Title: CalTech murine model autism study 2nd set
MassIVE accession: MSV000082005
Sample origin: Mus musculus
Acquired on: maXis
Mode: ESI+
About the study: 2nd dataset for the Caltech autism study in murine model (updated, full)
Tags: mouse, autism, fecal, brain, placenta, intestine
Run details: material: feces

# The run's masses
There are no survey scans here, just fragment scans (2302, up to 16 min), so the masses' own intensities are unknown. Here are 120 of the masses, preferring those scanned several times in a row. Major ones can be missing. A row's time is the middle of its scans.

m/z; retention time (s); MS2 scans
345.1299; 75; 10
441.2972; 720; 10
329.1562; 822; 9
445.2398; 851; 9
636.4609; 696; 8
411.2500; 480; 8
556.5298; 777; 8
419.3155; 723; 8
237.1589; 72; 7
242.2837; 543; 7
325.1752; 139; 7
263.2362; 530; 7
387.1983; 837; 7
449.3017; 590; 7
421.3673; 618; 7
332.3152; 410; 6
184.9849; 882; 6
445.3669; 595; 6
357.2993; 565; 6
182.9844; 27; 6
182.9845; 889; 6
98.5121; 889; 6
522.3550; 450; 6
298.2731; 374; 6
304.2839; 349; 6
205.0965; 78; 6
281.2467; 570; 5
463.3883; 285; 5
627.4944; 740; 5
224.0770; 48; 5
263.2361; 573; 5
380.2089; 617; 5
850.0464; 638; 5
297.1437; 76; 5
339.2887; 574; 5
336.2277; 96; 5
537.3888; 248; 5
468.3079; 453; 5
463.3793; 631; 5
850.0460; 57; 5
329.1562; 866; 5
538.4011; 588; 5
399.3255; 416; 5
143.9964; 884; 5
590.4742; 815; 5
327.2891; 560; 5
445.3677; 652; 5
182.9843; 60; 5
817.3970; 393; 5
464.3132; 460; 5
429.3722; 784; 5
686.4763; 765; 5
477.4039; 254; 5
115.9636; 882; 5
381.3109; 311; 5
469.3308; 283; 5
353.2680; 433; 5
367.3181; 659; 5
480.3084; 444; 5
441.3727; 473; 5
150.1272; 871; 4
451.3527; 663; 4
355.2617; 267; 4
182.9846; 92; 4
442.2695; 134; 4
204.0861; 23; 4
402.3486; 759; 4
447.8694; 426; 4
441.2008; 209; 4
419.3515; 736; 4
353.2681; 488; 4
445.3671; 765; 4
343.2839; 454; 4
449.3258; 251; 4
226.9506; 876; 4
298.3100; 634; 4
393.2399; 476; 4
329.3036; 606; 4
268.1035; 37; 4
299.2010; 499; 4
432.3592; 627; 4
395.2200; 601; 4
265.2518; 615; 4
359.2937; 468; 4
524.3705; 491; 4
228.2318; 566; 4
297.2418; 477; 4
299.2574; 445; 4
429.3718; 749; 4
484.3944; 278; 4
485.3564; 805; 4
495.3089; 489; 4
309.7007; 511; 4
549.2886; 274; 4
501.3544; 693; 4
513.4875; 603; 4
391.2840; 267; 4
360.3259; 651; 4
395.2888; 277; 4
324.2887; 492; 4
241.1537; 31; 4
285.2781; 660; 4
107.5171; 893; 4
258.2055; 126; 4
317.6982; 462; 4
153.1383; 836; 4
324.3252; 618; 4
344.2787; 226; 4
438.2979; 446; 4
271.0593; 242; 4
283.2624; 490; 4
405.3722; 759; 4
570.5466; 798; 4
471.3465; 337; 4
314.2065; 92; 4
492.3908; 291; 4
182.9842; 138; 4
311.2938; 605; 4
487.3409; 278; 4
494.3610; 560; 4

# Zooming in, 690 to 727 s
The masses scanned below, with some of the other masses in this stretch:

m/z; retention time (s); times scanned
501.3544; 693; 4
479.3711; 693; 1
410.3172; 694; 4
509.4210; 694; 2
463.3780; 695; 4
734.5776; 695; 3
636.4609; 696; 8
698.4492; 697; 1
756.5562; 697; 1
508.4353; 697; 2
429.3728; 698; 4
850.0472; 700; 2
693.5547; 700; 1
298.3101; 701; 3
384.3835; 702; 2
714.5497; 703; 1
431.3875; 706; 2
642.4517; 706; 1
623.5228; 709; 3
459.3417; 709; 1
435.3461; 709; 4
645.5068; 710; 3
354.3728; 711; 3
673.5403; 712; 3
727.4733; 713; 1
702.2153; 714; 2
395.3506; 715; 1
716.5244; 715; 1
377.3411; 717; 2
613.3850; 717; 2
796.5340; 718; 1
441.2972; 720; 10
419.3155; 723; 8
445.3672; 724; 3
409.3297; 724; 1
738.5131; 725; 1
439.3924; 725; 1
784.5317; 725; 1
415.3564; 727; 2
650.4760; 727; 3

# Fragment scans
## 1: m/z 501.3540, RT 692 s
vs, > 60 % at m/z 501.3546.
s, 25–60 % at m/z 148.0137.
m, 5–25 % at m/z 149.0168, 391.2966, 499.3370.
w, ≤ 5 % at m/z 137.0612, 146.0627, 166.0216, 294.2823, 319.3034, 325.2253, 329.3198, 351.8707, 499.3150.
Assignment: Likely formula C29H50O5 ([M+Na]+, ion C29H50NaO5+). Another ion of the same compound would help confirm this. Estimated probability 0.85.
Peak formulas, by exact mass: 329.3198 = C24H41+ | 501.3546 = C29H50NaO5+ (precursor)

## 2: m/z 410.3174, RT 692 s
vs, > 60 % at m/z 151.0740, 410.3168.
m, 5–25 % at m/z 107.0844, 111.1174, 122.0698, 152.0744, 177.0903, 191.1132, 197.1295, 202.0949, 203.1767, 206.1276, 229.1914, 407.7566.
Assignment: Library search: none. No formula scored well. By mass alone: 111.1174 C8H15+.

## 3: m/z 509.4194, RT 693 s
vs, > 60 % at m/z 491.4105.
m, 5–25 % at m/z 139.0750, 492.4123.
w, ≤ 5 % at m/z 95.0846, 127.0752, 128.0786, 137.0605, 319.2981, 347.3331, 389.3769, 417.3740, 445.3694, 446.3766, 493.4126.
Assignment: Tentative composition C31H57O5+. Estimated probability 0.61.
Peak formulas, by exact mass: 139.0750 = C8H11O2+ | 319.2981 = C22H39O+ | 389.3769 = C27H49O+ | 417.3740 = C28H49O2+ (C3H8O3 lost) | 491.4105 = C31H55O4+ (H2O lost)

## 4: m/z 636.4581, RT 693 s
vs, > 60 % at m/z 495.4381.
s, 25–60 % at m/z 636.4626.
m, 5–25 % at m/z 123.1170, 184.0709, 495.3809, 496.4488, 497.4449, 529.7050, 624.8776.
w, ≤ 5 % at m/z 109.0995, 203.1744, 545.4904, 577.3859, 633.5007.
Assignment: The ion is C33H67NO8P+. Estimated probability 0.99. Likely class: Glycerophospholipids.
Peak formulas, by exact mass: 109.0995 = C8H13+ | 123.1170 = C9H15+ | 495.3809 = C26H56O6P+ | 495.4381 = C31H59O4+ | 577.3859 = C30H58O8P+ (C3H9N lost) | 636.4626 = C33H67NO8P+ (precursor)

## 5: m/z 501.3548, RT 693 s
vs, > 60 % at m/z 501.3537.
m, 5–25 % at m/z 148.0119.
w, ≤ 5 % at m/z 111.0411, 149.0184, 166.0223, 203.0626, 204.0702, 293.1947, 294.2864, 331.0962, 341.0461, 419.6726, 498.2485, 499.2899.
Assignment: Likely formula C29H50O5 ([M+Na]+, ion C29H50NaO5+). Another ion of the same compound would help confirm this. Estimated probability 0.85.
Peak formulas, by exact mass: 111.0411 = C4H8NaO2+ | 148.0119 = C6H5NaO3+• | 501.3537 = C29H50NaO5+ (precursor)

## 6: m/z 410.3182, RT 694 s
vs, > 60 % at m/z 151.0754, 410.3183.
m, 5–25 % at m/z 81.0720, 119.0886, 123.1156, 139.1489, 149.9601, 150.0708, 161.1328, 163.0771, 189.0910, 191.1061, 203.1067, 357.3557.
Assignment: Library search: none. No formula scored well. By mass alone: 161.1328 C12H17+.

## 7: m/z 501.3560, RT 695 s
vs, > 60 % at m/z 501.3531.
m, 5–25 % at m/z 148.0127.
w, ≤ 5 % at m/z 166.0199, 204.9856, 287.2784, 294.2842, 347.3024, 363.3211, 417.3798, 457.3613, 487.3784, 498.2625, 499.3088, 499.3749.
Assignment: The ion is C29H50NaO5+. Another ion of the same compound would help confirm this.

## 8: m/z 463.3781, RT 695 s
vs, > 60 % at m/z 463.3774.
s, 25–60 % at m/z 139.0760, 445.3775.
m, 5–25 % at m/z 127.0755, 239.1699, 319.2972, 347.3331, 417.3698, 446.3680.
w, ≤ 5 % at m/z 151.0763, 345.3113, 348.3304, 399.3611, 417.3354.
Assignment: Tentative composition C29H51O4+. Estimated probability 0.79.
Peak formulas, by exact mass: 127.0755 = C7H11O2+ | 139.0760 = C8H11O2+ | 319.2972 = C22H39O+ | 345.3113 = C24H41O+ | 399.3611 = C28H47O+ (CH2O2 + H2O lost) | 417.3354 = C27H45O3+ (C2H6O lost) | 417.3698 = C28H49O2+ (CH2O2 lost) | 463.3774 = C29H51O4+ (precursor)

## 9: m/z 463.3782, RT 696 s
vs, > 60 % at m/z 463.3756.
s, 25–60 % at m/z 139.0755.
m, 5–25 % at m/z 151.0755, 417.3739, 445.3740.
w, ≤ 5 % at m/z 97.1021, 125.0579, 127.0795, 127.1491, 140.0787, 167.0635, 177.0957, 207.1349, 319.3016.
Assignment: Tentative composition C29H51O4+. Estimated probability 0.83.
Peak formulas, by exact mass: 139.0755 = C8H11O2+ | 151.0755 = C9H11O2+ | 417.3739 = C28H49O2+ (CH2O2 lost)
Possible structures for C29H50O4 [M+H]+ (probability): Alpha-Tocospiro A, CC(=O)C1(O)C(C)=C(C)C(=O)C12CCC(C)(CCCC(C)CCCC(C)CCCC(C)C)O2, p=19% | CC(=O)C12OC(C)(CCCC(C)CCCC(C)CCCC(C)C)CCC1(O)C(=O)C(C)=C2C, p=6% | CC1=C2CCC(C)(CCCC(C)CCCC(C)CCCC(C)C)OC23OC3(C)C(C)(O)C1=O, p=5% | none of these, p=70%

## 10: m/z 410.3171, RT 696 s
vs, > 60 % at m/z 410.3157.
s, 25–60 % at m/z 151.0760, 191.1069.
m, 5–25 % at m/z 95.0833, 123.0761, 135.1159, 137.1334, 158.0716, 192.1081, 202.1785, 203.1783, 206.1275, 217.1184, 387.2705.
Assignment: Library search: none. No formula scored well. By mass alone: 151.0760 C9H11O2+, 135.1159 C10H15+.

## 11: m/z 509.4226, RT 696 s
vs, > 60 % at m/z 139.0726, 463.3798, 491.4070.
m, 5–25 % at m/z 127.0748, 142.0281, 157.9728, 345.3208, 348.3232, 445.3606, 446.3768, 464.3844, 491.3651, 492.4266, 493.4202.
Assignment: Tentative composition C31H57O5+.

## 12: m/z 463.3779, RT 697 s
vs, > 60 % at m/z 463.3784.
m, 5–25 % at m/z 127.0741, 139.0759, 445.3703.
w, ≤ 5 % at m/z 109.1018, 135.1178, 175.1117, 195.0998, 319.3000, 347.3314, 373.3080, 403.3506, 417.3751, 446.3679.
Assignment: Likely formula C29H50O4 ([M+H]+, ion C29H51O4+). Estimated probability 0.86.
Peak formulas, by exact mass: 109.1018 = C8H13+ | 127.0741 = C7H11O2+ | 139.0759 = C8H11O2+ | 175.1117 = C12H15O+ | 195.0998 = C11H15O3+ | 319.3000 = C22H39O+ | 347.3314 = C24H43O+ | 373.3080 = C25H41O2+ (C4H10O2 lost) | 463.3784 = C29H51O4+ (precursor)
Possible structures for C29H50O4 [M+H]+ (probability): CC(=O)C12OC(C)(CCCC(C)CCCC(C)CCCC(C)C)CCC1(O)C(=O)C(C)=C2C, p=21% | Alpha-Tocospiro A, CC(=O)C1(O)C(C)=C(C)C(=O)C12CCC(C)(CCCC(C)CCCC(C)CCCC(C)C)O2, p=11% | CCCCCCCCCCCCCCCCC(C)(O)CCC12OC1(C)C(=O)C(C)=C(C)C2=O, p=5% | CC1=C2CCC(C)(CCCC(C)CCCC(C)CCCC(C)C)OC23OC3(C)C(C)(O)C1=O, p=5% | CC1=C(C)C(=O)C2(C)OC(C)(CCCC(C)CCCC(C)CCCC(C)C)CCC2(O)C1=O, p=3% | none of these, p=55%

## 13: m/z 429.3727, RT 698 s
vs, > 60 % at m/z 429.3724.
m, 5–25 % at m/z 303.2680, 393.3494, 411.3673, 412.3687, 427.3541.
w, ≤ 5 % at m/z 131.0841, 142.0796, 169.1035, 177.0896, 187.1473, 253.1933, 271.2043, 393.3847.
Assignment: The ion is C29H49O2+.

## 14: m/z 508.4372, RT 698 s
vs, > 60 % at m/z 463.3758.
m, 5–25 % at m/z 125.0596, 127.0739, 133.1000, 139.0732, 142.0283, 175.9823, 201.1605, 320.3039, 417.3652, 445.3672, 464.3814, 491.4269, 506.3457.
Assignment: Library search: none. Ranked ion formulas (unconfirmed): C31H58NO4+, score 0.64. If C31H58NO4+: assigned product ions: 463.3758 C29H51O4+, 445.3672 C29H49O3+, 133.1000 C10H13+, 127.0739 C7H11O2+, 125.0596 C7H9O2+. Neutral losses: C2H7N to 463.3758.

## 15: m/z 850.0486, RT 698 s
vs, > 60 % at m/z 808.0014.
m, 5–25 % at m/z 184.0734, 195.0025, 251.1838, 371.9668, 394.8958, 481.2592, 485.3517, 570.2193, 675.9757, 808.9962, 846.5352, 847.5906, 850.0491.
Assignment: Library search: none. No formula scored well. Neutral losses: C3H6 to 808.0014.

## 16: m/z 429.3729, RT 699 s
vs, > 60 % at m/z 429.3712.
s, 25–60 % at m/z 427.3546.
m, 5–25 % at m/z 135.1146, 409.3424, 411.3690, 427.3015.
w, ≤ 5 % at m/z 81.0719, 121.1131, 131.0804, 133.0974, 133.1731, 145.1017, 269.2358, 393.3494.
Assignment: Tentative composition C29H49O2+.

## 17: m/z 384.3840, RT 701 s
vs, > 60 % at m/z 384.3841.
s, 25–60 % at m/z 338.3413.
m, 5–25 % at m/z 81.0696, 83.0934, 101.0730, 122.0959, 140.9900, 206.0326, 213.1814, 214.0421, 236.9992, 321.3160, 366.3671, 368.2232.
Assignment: The ion is C24H50NO2+.

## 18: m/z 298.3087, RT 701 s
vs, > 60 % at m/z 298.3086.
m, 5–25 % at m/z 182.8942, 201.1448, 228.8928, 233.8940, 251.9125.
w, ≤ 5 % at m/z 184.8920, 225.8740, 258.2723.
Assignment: Tentative composition C19H40NO+. This scan alone may not settle the call.

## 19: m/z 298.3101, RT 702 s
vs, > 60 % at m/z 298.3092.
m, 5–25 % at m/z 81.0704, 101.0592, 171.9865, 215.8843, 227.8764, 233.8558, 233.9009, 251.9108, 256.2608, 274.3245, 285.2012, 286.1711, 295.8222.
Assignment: Tentative composition C19H40NO+. This scan alone may not settle the call.

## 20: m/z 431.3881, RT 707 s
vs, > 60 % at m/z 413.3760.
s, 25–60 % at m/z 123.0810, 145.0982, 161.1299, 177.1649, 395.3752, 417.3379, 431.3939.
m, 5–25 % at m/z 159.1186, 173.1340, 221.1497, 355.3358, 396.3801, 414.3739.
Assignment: The ion is C29H51O2+. Some main peaks are unassigned, so the spectrum may be mixed.

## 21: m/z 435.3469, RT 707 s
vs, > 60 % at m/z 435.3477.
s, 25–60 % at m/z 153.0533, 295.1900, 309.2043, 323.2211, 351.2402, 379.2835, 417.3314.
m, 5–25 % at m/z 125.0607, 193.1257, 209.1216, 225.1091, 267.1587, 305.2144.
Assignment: Tentative composition C27H47O4+. Estimated probability 0.88.
Peak formulas, by exact mass: 153.0533 = C8H9O3+ | 267.1587 = C15H23O4+ | 295.1900 = C17H27O4+ | 309.2043 = C18H29O4+ | 323.2211 = C19H31O4+ | 379.2835 = C23H39O4+ (C4H8 lost) | 417.3314 = C27H45O3+ (H2O lost) | 435.3477 = C27H47O4+ (precursor)

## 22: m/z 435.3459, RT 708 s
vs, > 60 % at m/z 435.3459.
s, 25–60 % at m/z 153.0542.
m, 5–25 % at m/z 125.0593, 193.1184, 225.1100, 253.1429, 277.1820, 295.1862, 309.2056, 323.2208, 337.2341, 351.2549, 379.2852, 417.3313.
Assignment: Tentative composition C27H47O4+. Estimated probability 0.51.
Peak formulas, by exact mass: 125.0593 = C7H9O2+ | 153.0542 = C8H9O3+ | 225.1100 = C12H17O4+ | 253.1429 = C14H21O4+ | 309.2056 = C18H29O4+ | 323.2208 = C19H31O4+ | 337.2341 = C20H33O4+ (C7H14 lost) | 379.2852 = C23H39O4+ (C4H8 lost) | 417.3313 = C27H45O3+ (H2O lost) | 435.3459 = C27H47O4+ (precursor)

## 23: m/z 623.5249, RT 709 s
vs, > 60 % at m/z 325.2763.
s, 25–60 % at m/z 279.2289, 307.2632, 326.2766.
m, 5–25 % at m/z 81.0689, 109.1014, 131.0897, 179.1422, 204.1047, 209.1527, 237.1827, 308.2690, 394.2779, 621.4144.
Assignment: Likely formula C38H70O6 ([M+H]+, ion C38H71O6+).

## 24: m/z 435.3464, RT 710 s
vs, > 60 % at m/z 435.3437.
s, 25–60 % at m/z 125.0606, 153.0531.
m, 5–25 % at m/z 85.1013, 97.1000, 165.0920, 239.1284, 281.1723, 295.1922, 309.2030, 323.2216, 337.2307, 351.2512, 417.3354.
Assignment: Tentative composition C27H47O4+. Estimated probability 0.84.
Peak formulas, by exact mass: 85.1013 = C6H13+ | 97.1000 = C7H13+ | 153.0531 = C8H9O3+ | 239.1284 = C13H19O4+ | 281.1723 = C16H25O4+ | 309.2030 = C18H29O4+ | 323.2216 = C19H31O4+ | 351.2512 = C21H35O4+ (C6H12 lost) | 417.3354 = C27H45O3+ (H2O lost) | 435.3437 = C27H47O4+ (precursor)

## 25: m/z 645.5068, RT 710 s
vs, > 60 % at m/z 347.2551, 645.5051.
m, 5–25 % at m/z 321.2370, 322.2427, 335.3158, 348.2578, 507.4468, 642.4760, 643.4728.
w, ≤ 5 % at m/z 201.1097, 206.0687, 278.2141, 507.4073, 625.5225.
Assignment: Comes out with scan 23, and together they fit one molecule, C38H70O6, as [M+H]+ there and [M+Na]+ here. That would make the ion C38H70NaO6+.
Peak formulas, by exact mass: 321.2370 = C18H34NaO3+ | 645.5051 = C38H70NaO6+ (precursor)
Possible structures for C38H70O6 [M+Na]+ (probability): CCCCCCCCC1OC1CCCCCCCC(=O)OCCOC(=O)CCCCCCCC1OC1CCCCCCCC, p=10% | CCCCCCC(O)CC=CCCCCCCCC(=O)OCCOC(=O)CCCCCCCC=CCC(O)CCCCCC, p=9% | none of these, p=81%

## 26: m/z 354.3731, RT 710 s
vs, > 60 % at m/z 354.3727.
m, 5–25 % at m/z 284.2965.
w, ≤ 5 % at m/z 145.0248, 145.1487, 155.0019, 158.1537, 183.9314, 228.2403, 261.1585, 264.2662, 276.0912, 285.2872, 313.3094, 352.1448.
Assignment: Tentative composition C23H48NO+.

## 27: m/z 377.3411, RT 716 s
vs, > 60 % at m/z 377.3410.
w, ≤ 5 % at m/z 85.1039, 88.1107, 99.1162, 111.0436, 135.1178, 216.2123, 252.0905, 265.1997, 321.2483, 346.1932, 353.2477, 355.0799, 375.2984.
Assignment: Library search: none. No formula scored well. By mass alone: 99.1162 C7H15+, 88.1107 C5H14N+.

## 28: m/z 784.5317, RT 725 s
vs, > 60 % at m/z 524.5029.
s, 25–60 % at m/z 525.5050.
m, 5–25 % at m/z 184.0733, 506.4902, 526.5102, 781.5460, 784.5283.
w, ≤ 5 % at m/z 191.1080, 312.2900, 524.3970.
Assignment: Likely formula C39H78NO12P ([M+H]+, ion C39H79NO12P+). Estimated probability 0.92. Likely class: Sphingolipids.
Peak formulas, by exact mass: 184.0733 = C5H15NO4P+ | 312.2900 = C19H38NO2+ | 506.4902 = C33H64NO2+ | 524.5029 = C33H66NO3+ | 784.5283 = C39H79NO12P+ (precursor)

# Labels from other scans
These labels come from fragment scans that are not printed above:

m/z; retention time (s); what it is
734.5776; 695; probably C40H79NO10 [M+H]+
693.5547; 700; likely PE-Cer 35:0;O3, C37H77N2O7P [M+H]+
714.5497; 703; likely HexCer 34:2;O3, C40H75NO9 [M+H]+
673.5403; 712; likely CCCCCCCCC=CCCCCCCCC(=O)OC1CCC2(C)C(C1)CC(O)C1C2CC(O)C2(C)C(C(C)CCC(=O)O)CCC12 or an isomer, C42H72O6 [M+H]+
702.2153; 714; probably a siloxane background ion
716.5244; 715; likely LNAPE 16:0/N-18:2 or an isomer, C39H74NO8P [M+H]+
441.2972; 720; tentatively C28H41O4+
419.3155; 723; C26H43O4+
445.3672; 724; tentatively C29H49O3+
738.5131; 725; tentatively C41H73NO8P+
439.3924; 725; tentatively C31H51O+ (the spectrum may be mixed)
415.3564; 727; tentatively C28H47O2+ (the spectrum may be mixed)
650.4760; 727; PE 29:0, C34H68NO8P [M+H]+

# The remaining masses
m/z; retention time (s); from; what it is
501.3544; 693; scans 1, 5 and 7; probably C29H50O5 [M+Na]+
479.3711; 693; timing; probably [M+H]+ of the molecule that gives 501.3544 (C29H50O5)
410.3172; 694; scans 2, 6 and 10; no label
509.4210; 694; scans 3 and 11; tentatively C31H57O5+
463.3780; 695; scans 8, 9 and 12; probably C29H50O4 [M+H]+
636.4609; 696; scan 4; C33H67NO8P+
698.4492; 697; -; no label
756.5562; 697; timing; probably [M+Na]+ of the molecule that gives 734.5776 (C40H79NO10)
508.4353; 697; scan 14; no label
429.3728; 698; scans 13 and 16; probably C29H49O2+
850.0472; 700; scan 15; no label
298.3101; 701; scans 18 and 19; tentatively C19H40NO+
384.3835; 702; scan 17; probably C24H50NO2+
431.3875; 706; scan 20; probably C29H51O2+ (the spectrum may be mixed)
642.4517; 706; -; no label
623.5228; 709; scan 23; probably C38H70O6 [M+H]+
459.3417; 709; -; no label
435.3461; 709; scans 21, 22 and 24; tentatively C27H47O4+
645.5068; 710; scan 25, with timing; probably [M+Na]+ of the molecule that gives 623.5228 (C38H70O6)
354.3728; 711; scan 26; tentatively C23H48NO+
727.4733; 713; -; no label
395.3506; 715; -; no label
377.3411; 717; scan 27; no label
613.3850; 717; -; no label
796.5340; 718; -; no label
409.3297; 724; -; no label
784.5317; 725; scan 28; probably C39H78NO12P [M+H]+

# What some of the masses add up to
- At 693 s, 2 masses probably come from one molecule, C29H50O5: 501.3544 [M+Na]+ and 479.3711 [M+H]+.
- At 695 s, 2 masses probably come from one molecule, C40H79NO10: 734.5776 [M+H]+ and 756.5562 [M+Na]+.
- At 709 s, 2 masses probably come from one molecule, C38H70O6: 623.5228 [M+H]+ and 645.5068 [M+Na]+.